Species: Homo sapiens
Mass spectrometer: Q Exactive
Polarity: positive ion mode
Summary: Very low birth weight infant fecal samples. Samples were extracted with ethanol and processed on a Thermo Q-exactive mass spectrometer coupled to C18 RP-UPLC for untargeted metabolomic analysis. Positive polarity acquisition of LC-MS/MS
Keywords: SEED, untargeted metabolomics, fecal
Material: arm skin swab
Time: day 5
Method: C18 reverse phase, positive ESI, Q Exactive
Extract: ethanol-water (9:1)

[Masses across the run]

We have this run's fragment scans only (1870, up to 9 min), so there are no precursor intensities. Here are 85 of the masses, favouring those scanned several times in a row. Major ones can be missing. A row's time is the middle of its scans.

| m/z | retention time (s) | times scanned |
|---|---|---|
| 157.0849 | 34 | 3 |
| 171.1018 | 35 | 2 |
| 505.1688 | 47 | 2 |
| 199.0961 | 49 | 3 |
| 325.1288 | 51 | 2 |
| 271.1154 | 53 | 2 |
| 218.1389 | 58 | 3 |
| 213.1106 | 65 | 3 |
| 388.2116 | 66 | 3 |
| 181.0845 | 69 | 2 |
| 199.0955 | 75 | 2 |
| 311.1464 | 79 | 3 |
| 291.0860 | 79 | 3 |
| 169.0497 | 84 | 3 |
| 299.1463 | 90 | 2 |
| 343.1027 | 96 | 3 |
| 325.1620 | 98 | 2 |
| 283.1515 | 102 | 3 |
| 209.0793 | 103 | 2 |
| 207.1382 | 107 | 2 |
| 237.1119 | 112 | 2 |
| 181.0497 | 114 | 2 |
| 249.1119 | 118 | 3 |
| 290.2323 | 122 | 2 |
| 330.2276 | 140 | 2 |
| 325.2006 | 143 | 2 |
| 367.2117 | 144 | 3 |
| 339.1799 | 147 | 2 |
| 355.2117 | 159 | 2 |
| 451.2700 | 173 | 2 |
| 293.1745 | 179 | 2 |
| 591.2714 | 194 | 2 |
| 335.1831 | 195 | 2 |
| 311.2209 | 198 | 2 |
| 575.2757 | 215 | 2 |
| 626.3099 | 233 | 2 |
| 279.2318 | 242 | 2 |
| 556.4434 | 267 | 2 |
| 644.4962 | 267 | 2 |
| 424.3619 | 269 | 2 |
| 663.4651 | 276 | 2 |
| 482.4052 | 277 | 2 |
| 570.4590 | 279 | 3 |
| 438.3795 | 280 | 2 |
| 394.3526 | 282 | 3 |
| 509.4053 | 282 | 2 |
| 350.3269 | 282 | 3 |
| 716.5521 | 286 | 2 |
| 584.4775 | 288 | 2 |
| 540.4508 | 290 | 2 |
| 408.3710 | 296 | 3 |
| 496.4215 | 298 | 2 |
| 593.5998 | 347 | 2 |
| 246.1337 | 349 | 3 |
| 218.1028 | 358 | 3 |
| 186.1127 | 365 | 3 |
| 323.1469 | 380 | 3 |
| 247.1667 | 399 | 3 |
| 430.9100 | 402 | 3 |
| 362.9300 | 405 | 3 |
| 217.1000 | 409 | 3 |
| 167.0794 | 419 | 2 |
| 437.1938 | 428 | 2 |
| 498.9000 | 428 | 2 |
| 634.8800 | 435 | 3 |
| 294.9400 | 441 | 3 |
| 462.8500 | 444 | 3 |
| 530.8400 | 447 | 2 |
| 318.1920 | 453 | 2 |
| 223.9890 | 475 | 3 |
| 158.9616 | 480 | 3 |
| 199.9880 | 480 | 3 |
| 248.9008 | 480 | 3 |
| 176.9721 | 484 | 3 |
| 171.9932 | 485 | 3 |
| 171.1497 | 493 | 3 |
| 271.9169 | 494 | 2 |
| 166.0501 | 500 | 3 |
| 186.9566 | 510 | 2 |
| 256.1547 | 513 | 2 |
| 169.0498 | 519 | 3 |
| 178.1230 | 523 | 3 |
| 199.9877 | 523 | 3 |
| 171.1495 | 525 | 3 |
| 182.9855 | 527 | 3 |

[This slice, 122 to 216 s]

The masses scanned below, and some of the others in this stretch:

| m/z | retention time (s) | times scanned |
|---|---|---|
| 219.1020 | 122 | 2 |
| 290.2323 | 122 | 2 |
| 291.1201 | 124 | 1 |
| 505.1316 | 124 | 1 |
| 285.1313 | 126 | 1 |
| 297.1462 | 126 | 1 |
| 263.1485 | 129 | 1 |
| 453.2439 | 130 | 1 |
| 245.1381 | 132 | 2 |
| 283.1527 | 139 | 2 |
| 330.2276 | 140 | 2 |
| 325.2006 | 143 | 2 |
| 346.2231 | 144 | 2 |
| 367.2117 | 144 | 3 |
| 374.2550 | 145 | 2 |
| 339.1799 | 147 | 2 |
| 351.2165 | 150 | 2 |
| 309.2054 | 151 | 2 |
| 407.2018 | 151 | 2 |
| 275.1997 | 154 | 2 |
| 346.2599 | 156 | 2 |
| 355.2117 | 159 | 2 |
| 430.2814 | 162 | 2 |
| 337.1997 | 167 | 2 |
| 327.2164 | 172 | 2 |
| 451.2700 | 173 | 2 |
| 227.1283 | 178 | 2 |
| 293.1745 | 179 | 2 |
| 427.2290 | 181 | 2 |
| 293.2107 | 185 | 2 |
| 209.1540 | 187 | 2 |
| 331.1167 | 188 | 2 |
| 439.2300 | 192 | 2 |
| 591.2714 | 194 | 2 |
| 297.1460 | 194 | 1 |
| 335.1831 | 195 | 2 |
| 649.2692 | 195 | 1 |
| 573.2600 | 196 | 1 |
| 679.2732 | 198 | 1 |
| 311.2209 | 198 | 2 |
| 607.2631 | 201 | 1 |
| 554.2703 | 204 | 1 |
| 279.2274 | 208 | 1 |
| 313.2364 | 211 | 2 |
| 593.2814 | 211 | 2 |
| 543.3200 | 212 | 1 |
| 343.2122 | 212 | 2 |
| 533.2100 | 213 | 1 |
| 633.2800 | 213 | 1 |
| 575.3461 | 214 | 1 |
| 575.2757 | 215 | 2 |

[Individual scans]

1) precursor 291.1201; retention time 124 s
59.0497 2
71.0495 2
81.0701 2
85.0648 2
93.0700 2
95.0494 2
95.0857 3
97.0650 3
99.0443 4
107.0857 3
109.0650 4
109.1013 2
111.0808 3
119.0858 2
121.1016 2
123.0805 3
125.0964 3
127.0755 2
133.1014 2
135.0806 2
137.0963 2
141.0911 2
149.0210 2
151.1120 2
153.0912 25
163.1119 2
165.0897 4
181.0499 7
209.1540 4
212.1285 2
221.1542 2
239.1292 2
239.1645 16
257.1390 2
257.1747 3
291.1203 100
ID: C14H20NaO5+; most likely C14H20O5 as [M+Na]+. No structure assigned. Confidence 0.82.
Peak formulas, by exact mass: 59.0497: C3H7O+ | 71.0495: C4H7O+ | 81.0701: C6H9+ | 85.0648: C5H9O+ | 93.0700: C7H9+ | 95.0494: C6H7O+ | 95.0857: C7H11+ | 97.0650: C6H9O+ | 99.0443: C5H7O2+ | 107.0857: C8H11+ | 109.0650: C7H9O+ | 109.1013: C8H13+ | 111.0808: C7H11O+ | 119.0858: C9H11+ | 121.1016: C9H13+ | 127.0755: C7H11O2+ | 133.1014: C10H13+ | 135.0806: C9H11O+ | 137.0963: C9H13O+ | 141.0911: C8H13O2+ | 149.0210: C6H6NaO3+ | 151.1120: C10H15O+ | 153.0912: C9H13O2+ | 163.1119: C11H15O+ | 165.0897: C8H14NaO2+ | 181.0499: C9H9O4+ | 239.1292: C13H19O4+ loss of CHNaO | 291.1203: precursor

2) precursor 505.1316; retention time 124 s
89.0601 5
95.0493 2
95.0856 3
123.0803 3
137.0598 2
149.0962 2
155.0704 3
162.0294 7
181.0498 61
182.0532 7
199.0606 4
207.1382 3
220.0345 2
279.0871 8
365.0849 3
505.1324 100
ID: Tentatively 4-Hydroxy-2-methoxyphenol 1-O-(6-O-syringoyl)glucoside, COc1cc(O)ccc1OC1OC(COC(=O)c2cc(OC)c(O)c(OC)c2)C(O)C(O)C1O or a related isomer (C22H26O12, [M+Na]+). Confidence 0.51.
Ranked candidates for C22H26O12 [M+Na]+: 4-Hydroxy-2-methoxyphenol 1-O-(6-O-syringoyl)glucoside, COc1cc(O)ccc1OC1OC(COC(=O)c2cc(OC)c(O)c(OC)c2)C(O)C(O)C1O, p=0.10 | COc1cc(OC2OC(COC(=O)c3cc(OC)c(O)c(OC)c3)C(O)C(O)C2O)ccc1O, p=0.08 | none of these, p=0.82
Peak formulas, by exact mass: 89.0601: C4H9O2+ | 95.0856: C7H11+ | 155.0704: C8H11O3+ | 162.0294: C7H7NaO3+• | 181.0498: C9H9O4+ | 199.0606: C9H11O5+ | 207.1382: C13H19O2+ | 279.0871: C14H15O6+ | 365.0849: C15H18NaO9+ | 505.1324: precursor

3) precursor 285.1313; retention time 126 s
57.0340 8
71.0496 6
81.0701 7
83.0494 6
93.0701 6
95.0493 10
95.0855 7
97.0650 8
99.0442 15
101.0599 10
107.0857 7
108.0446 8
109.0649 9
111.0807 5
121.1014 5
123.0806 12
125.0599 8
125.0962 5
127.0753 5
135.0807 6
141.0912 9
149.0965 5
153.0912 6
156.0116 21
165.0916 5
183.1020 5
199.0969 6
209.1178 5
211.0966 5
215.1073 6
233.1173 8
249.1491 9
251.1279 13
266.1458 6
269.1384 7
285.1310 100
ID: Low-mass fragments fit 149.0965 C10H13O+, 121.1014 C9H13+, 107.0857 C8H11+, 95.0855 C7H11+, 93.0701 C7H9+, 81.0701 C6H9+, 71.0496 C4H7O+, 57.0340 C3H5O+. No confident formula. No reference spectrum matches.

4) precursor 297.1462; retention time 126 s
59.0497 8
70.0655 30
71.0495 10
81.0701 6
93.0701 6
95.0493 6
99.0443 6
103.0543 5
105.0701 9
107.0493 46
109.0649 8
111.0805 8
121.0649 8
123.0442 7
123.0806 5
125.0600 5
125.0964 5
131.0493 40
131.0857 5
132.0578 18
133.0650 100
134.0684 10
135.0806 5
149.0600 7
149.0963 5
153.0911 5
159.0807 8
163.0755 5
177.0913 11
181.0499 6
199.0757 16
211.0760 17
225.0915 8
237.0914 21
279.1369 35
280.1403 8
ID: Precursor loses H2O to 279.1369. Low-mass fragments fit 105.0701 C8H9+, 93.0701 C7H9+, 81.0701 C6H9+, 71.0495 C4H7O+, 70.0655 C4H8N+, 59.0497 C3H7O+. Often a marker: 70.0655 (proline immonium); isomers are possible. Ranked ion formulas (unconfirmed): C11H25N2O5S+ 0.39. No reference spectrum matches.

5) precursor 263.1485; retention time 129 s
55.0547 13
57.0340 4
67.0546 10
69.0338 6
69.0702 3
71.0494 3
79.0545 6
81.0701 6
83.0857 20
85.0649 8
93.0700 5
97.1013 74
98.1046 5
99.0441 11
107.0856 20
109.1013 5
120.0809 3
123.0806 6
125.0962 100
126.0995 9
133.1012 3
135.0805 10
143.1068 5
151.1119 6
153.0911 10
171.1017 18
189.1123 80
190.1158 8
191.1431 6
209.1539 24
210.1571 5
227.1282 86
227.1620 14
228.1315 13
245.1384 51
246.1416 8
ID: C12H22O6, [M+H]+: MG 9:1;O2 or an isomer (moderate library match).
Peak formulas, by exact mass: 55.0547: C4H7+ | 57.0340: C3H5O+ | 67.0546: C5H7+ | 69.0338: C4H5O+ | 69.0702: C5H9+ | 79.0545: C6H7+ | 81.0701: C6H9+ | 83.0857: C6H11+ | 93.0700: C7H9+ | 97.1013: C7H13+ | 107.0856: C8H11+ | 109.1013: C8H13+ | 135.0805: C9H11O+ | 143.1068: C8H15O2+ | 153.0911: C9H13O2+ | 171.1017: C9H15O3+ loss of C3H8O3 | 189.1123: C9H17O4+ loss of C3H6O2 | 227.1282: C12H19O4+ loss of 2 H2O | 245.1384: C12H21O5+ loss of H2O

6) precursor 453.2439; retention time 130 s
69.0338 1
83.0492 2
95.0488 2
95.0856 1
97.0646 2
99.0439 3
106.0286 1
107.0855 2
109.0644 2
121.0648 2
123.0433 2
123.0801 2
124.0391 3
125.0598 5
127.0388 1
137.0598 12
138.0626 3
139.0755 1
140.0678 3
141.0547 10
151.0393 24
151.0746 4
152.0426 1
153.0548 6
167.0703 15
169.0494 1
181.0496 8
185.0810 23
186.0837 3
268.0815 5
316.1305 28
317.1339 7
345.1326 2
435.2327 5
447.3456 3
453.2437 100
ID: Precursor loses H2O to 435.2327. Low-mass fragments fit 107.0855 C8H11+, 95.0856 C7H11+. No confident formula. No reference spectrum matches.

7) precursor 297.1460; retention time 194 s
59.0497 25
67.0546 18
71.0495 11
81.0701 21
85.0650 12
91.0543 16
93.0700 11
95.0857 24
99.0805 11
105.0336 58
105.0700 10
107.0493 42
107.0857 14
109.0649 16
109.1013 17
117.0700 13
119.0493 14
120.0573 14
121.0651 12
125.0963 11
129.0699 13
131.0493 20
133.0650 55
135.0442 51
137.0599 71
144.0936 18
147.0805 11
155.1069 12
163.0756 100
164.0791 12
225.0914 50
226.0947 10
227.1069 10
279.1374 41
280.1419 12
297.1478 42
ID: Ranked ion formulas (unconfirmed): C12H26O6P+ 0.78; C17H22NaO3+ 0.18. Top candidate: [M+H]+ of C12H25O6P. Assuming C12H26O6P+: fragments: 279.1374 C12H24O5P+, 163.0756 C10H11O2+, 155.1069 C9H15O2+, 147.0805 C10H11O+, 137.0599 C8H9O2+, 135.0442 C8H7O2+, 133.0650 C9H9O+, 131.0493 C9H7O+, 129.0699 C10H9+, 121.0651 C8H9O+, 119.0493 C8H7O+, 117.0700 C9H9+, 109.1013 C8H13+, 109.0649 C7H9O+, 107.0857 C8H11+, 107.0493 C7H7O+, 105.0700 C8H9+, 105.0336 C7H5O+, 99.0805 C6H11O+, 95.0857 C7H11+, 93.0700 C7H9+, 91.0543 C7H7+, 85.0650 C5H9O+, 81.0701 C6H9+, 71.0495 C4H7O+, 67.0546 C5H7+, 59.0497 C3H7O+. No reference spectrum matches.

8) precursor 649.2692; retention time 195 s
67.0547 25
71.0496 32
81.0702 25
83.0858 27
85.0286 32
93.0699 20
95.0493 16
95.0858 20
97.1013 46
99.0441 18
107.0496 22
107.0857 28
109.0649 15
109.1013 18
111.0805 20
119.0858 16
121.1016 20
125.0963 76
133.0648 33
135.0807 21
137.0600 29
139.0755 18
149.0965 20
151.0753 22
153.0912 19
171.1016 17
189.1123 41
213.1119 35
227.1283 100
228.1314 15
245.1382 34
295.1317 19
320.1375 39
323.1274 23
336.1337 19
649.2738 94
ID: Ranked ion formulas (unconfirmed): C29H45O16+ 0.73. Top candidate: [M+H]+ of C29H44O16. Assuming C29H45O16+: peaks explained: 323.1274 C20H19O4+, 295.1317 C19H19O3+, 245.1382 C12H21O5+, 227.1283 C12H19O4+, 213.1119 C11H17O4+, 189.1123 C9H17O4+, 171.1016 C9H15O3+, 153.0912 C9H13O2+, 151.0753 C9H11O2+, 149.0965 C10H13O+, 139.0755 C8H11O2+, 137.0600 C8H9O2+, 135.0807 C9H11O+, 133.0648 C9H9O+, 121.1016 C9H13+, 119.0858 C9H11+, 111.0805 C7H11O+, 109.1013 C8H13+, 109.0649 C7H9O+, 107.0857 C8H11+, 107.0496 C7H7O+, 99.0441 C5H7O2+, 97.1013 C7H13+, 95.0858 C7H11+, 95.0493 C6H7O+, 93.0699 C7H9+, 85.0286 C4H5O2+, 83.0858 C6H11+, 81.0702 C6H9+, 71.0496 C4H7O+, 67.0547 C5H7+. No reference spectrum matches.

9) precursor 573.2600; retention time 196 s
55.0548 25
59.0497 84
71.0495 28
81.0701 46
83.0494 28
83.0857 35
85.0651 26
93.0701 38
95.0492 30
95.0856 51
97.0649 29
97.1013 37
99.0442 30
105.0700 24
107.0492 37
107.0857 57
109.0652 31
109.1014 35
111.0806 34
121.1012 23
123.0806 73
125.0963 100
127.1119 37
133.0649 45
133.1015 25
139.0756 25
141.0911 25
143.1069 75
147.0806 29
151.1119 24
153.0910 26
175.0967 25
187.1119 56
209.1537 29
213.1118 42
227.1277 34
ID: Low-mass fragments fit 133.1015 C10H13+, 121.1012 C9H13+, 109.1014 C8H13+, 109.0652 C7H9O+, 107.0857 C8H11+, 105.0700 C8H9+, 97.1013 C7H13+, 95.0856 C7H11+, 93.0701 C7H9+, 85.0651 C5H9O+, 83.0857 C6H11+, 81.0701 C6H9+, 71.0495 C4H7O+, 59.0497 C3H7O+, 55.0548 C4H7+. No confident formula. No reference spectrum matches.

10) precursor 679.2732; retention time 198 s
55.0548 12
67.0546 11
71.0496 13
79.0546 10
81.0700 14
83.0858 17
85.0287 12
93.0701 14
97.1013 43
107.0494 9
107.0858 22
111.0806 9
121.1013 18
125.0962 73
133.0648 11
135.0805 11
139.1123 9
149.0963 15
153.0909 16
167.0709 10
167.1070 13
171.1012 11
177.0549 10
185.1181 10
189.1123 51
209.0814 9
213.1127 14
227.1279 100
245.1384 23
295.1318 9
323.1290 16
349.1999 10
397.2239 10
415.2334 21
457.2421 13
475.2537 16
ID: Low-mass fragments fit 139.1123 C9H15O+, 121.1013 C9H13+, 107.0858 C8H11+, 97.1013 C7H13+, 93.0701 C7H9+, 85.0287 C4H5O2+, 83.0858 C6H11+, 81.0700 C6H9+, 79.0546 C6H7+, 71.0496 C4H7O+, 67.0546 C5H7+, 55.0548 C4H7+. Ranked ion formulas (unconfirmed): C37H43O12+ 0.27. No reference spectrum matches.

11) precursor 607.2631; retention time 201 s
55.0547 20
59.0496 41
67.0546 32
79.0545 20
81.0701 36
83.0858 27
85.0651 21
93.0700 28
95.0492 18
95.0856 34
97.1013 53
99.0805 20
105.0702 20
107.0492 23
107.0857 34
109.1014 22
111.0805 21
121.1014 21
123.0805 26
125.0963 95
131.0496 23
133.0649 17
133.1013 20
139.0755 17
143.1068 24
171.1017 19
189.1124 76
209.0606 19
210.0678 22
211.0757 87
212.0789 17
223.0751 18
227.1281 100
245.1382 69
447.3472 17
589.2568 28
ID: Low-mass fragments fit 133.1013 C10H13+, 121.1014 C9H13+, 109.1014 C8H13+, 107.0857 C8H11+, 105.0702 C8H9+, 97.1013 C7H13+, 95.0856 C7H11+, 93.0700 C7H9+, 85.0651 C5H9O+, 83.0858 C6H11+, 81.0701 C6H9+, 79.0545 C6H7+, 67.0546 C5H7+, 59.0496 C3H7O+, 55.0547 C4H7+. Ranked ion formulas (unconfirmed): C27H43O15+ 0.10. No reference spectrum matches.

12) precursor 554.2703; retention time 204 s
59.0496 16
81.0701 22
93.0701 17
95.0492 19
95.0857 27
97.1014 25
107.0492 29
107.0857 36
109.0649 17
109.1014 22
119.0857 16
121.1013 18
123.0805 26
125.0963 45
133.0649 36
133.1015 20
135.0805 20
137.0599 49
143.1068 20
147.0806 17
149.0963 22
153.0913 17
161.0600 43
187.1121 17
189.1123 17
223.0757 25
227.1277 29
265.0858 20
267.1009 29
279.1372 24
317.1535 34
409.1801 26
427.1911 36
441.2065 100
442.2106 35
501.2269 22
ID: Low-mass fragments fit 133.1015 C10H13+, 121.1013 C9H13+, 119.0857 C9H11+, 109.1014 C8H13+, 107.0857 C8H11+, 97.1014 C7H13+, 95.0857 C7H11+, 93.0701 C7H9+, 81.0701 C6H9+, 59.0496 C3H7O+. No confident formula. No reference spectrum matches.

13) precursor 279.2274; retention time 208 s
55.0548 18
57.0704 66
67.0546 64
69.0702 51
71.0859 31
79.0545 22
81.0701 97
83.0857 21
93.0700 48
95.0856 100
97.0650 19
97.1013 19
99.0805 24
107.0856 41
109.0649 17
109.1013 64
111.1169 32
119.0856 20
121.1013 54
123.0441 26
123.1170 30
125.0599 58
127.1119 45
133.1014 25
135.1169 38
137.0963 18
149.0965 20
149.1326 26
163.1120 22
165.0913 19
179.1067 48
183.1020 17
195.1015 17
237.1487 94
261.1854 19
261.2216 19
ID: Low-mass fragments fit 79.0545 C6H7+, 71.0859 C5H11+, 69.0702 C5H9+, 67.0546 C5H7+, 57.0704 C4H9+, 55.0548 C4H7+. No confident formula. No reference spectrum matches.

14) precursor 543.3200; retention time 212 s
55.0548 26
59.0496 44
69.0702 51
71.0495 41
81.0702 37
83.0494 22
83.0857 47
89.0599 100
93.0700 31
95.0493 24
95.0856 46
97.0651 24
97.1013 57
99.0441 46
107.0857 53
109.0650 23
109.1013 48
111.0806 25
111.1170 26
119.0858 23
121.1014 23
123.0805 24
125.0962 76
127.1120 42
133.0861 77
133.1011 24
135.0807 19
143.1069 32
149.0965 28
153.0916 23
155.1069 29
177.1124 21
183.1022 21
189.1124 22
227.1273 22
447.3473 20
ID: Best ion formula, uncertain: C28H47O10+. Another ion of the same compound would help confirm this. Confidence 0.71.
Peak formulas, by exact mass: 55.0548: C4H7+ | 59.0496: C3H7O+ | 69.0702: C5H9+ | 71.0495: C4H7O+ | 81.0702: C6H9+ | 83.0494: C5H7O+ | 83.0857: C6H11+ | 89.0599: C4H9O2+ | 93.0700: C7H9+ | 95.0493: C6H7O+ | 95.0856: C7H11+ | 97.0651: C6H9O+ | 97.1013: C7H13+ | 99.0441: C5H7O2+ | 107.0857: C8H11+ | 109.0650: C7H9O+ | 109.1013: C8H13+ | 111.0806: C7H11O+ | 111.1170: C8H15+ | 119.0858: C9H11+ | 121.1014: C9H13+ | 127.1120: C8H15O+ | 133.0861: C6H13O3+ | 133.1011: C10H13+ | 135.0807: C9H11O+ | 143.1069: C8H15O2+ | 149.0965: C10H13O+ | 153.0916: C9H13O2+ | 155.1069: C9H15O2+ | 177.1124: C8H17O4+ | 183.1022: C10H15O3+ | 189.1124: C9H17O4+ | 227.1273: C12H19O4+

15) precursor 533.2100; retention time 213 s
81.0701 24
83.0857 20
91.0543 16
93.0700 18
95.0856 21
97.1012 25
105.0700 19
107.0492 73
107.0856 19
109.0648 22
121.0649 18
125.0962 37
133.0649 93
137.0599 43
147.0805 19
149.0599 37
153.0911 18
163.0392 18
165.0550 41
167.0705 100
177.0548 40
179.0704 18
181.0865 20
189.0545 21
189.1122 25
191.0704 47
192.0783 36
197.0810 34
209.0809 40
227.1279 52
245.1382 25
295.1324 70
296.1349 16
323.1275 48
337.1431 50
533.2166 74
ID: Low-mass fragments fit 107.0856 C8H11+, 105.0700 C8H9+, 97.1012 C7H13+, 95.0856 C7H11+, 93.0700 C7H9+, 91.0543 C7H7+, 83.0857 C6H11+, 81.0701 C6H9+. Often a marker: 91.0543 (benzyl or tropylium); isomers are possible. Ranked ion formulas (unconfirmed): C21H33N4O12+ 0.10. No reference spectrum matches.

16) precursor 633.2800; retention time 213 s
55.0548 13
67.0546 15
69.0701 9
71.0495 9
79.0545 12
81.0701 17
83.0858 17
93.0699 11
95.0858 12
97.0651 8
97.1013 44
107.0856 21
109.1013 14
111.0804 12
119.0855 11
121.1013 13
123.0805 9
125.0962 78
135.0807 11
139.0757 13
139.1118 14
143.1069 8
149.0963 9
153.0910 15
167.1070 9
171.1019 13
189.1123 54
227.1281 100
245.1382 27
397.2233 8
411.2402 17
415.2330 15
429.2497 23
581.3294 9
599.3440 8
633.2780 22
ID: Low-mass fragments fit 121.1013 C9H13+, 119.0855 C9H11+, 109.1013 C8H13+, 107.0856 C8H11+, 97.1013 C7H13+, 97.0651 C6H9O+, 95.0858 C7H11+, 93.0699 C7H9+, 83.0858 C6H11+, 81.0701 C6H9+, 79.0545 C6H7+, 71.0495 C4H7O+, 69.0701 C5H9+, 67.0546 C5H7+, 55.0548 C4H7+. No confident formula. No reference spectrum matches.

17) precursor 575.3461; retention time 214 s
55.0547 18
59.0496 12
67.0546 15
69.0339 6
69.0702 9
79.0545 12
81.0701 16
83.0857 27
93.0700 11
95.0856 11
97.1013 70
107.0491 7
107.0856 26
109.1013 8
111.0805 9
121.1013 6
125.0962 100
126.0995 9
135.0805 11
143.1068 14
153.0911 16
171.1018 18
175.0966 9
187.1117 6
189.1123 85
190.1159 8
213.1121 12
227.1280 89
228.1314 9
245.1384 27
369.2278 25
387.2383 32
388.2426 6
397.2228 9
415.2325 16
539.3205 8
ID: Best ion formula, uncertain: C29H51O11+.
Peak formulas, by exact mass: 55.0547: C4H7+ | 59.0496: C3H7O+ | 67.0546: C5H7+ | 69.0339: C4H5O+ | 69.0702: C5H9+ | 79.0545: C6H7+ | 81.0701: C6H9+ | 83.0857: C6H11+ | 93.0700: C7H9+ | 95.0856: C7H11+ | 97.1013: C7H13+ | 107.0491: C7H7O+ | 107.0856: C8H11+ | 109.1013: C8H13+ | 111.0805: C7H11O+ | 121.1013: C9H13+ | 135.0805: C9H11O+ | 143.1068: C8H15O2+ | 153.0911: C9H13O2+ | 171.1018: C9H15O3+ | 175.0966: C8H15O4+ | 187.1117: C13H15O+ | 189.1123: C9H17O4+ | 213.1121: C11H17O4+ | 227.1280: C12H19O4+ | 245.1384: C12H21O5+ | 369.2278: C20H33O6+ | 387.2383: C20H35O7+ | 397.2228: C21H33O7+ | 415.2325: C21H35O8+ | 539.3205: C29H47O9+ loss of 2 H2O

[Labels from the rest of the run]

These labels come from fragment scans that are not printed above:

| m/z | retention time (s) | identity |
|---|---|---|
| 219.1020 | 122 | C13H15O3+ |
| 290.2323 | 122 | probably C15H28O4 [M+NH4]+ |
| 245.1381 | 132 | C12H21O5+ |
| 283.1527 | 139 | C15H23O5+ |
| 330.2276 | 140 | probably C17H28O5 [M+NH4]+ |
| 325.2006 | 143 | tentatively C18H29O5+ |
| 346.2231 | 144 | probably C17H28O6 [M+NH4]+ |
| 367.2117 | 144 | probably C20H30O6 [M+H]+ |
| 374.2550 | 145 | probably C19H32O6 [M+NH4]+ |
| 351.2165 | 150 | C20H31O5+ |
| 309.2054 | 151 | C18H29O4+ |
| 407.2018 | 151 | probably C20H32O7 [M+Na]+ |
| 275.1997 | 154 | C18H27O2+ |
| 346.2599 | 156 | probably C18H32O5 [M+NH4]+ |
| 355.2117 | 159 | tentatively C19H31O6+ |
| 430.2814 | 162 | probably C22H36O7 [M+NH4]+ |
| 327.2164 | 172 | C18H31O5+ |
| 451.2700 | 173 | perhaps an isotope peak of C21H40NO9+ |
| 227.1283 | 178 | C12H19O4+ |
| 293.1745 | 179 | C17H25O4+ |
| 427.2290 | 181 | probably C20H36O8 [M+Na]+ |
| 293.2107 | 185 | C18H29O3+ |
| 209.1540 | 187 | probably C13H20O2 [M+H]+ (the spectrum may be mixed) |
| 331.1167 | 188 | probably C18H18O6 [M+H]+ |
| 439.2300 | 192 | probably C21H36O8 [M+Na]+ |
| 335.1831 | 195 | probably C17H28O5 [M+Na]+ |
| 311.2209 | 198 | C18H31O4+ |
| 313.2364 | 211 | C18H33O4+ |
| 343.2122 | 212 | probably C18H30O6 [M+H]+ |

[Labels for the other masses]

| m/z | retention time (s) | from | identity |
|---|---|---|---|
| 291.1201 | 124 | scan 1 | probably C14H20O5 [M+Na]+ |
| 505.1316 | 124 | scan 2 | tentatively 4-Hydroxy-2-methoxyphenol 1-O-(6-O-syringoyl)glucoside or an isomer, C22H26O12 [M+Na]+ |
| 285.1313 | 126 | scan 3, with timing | probably [M+Na]+ of the molecule that gives 263.1485 (tentatively MG 9:1;O2 or an isomer) |
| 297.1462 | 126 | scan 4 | unassigned |
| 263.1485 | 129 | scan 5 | tentatively MG 9:1;O2 or an isomer, C12H22O6 [M+H]+ |
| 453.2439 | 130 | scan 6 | unassigned |
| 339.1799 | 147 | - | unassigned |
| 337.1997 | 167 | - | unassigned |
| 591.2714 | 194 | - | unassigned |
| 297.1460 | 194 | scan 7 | unassigned |
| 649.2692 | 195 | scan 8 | unassigned |
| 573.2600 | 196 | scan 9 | unassigned |
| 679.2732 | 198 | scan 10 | unassigned |
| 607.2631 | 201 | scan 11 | unassigned |
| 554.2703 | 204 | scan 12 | unassigned |
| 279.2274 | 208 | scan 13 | unassigned |
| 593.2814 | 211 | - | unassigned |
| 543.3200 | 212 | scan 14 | tentatively C28H47O10+ |
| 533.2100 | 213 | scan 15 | unassigned |
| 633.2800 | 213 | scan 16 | unassigned |
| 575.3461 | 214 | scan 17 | tentatively C29H51O11+ |
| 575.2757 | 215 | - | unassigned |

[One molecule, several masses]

- At 129 s, 2 masses probably come from one molecule, tentatively MG 9:1;O2 or an isomer (C12H22O6): 263.1485 [M+H]+ and 285.1313 [M+Na]+.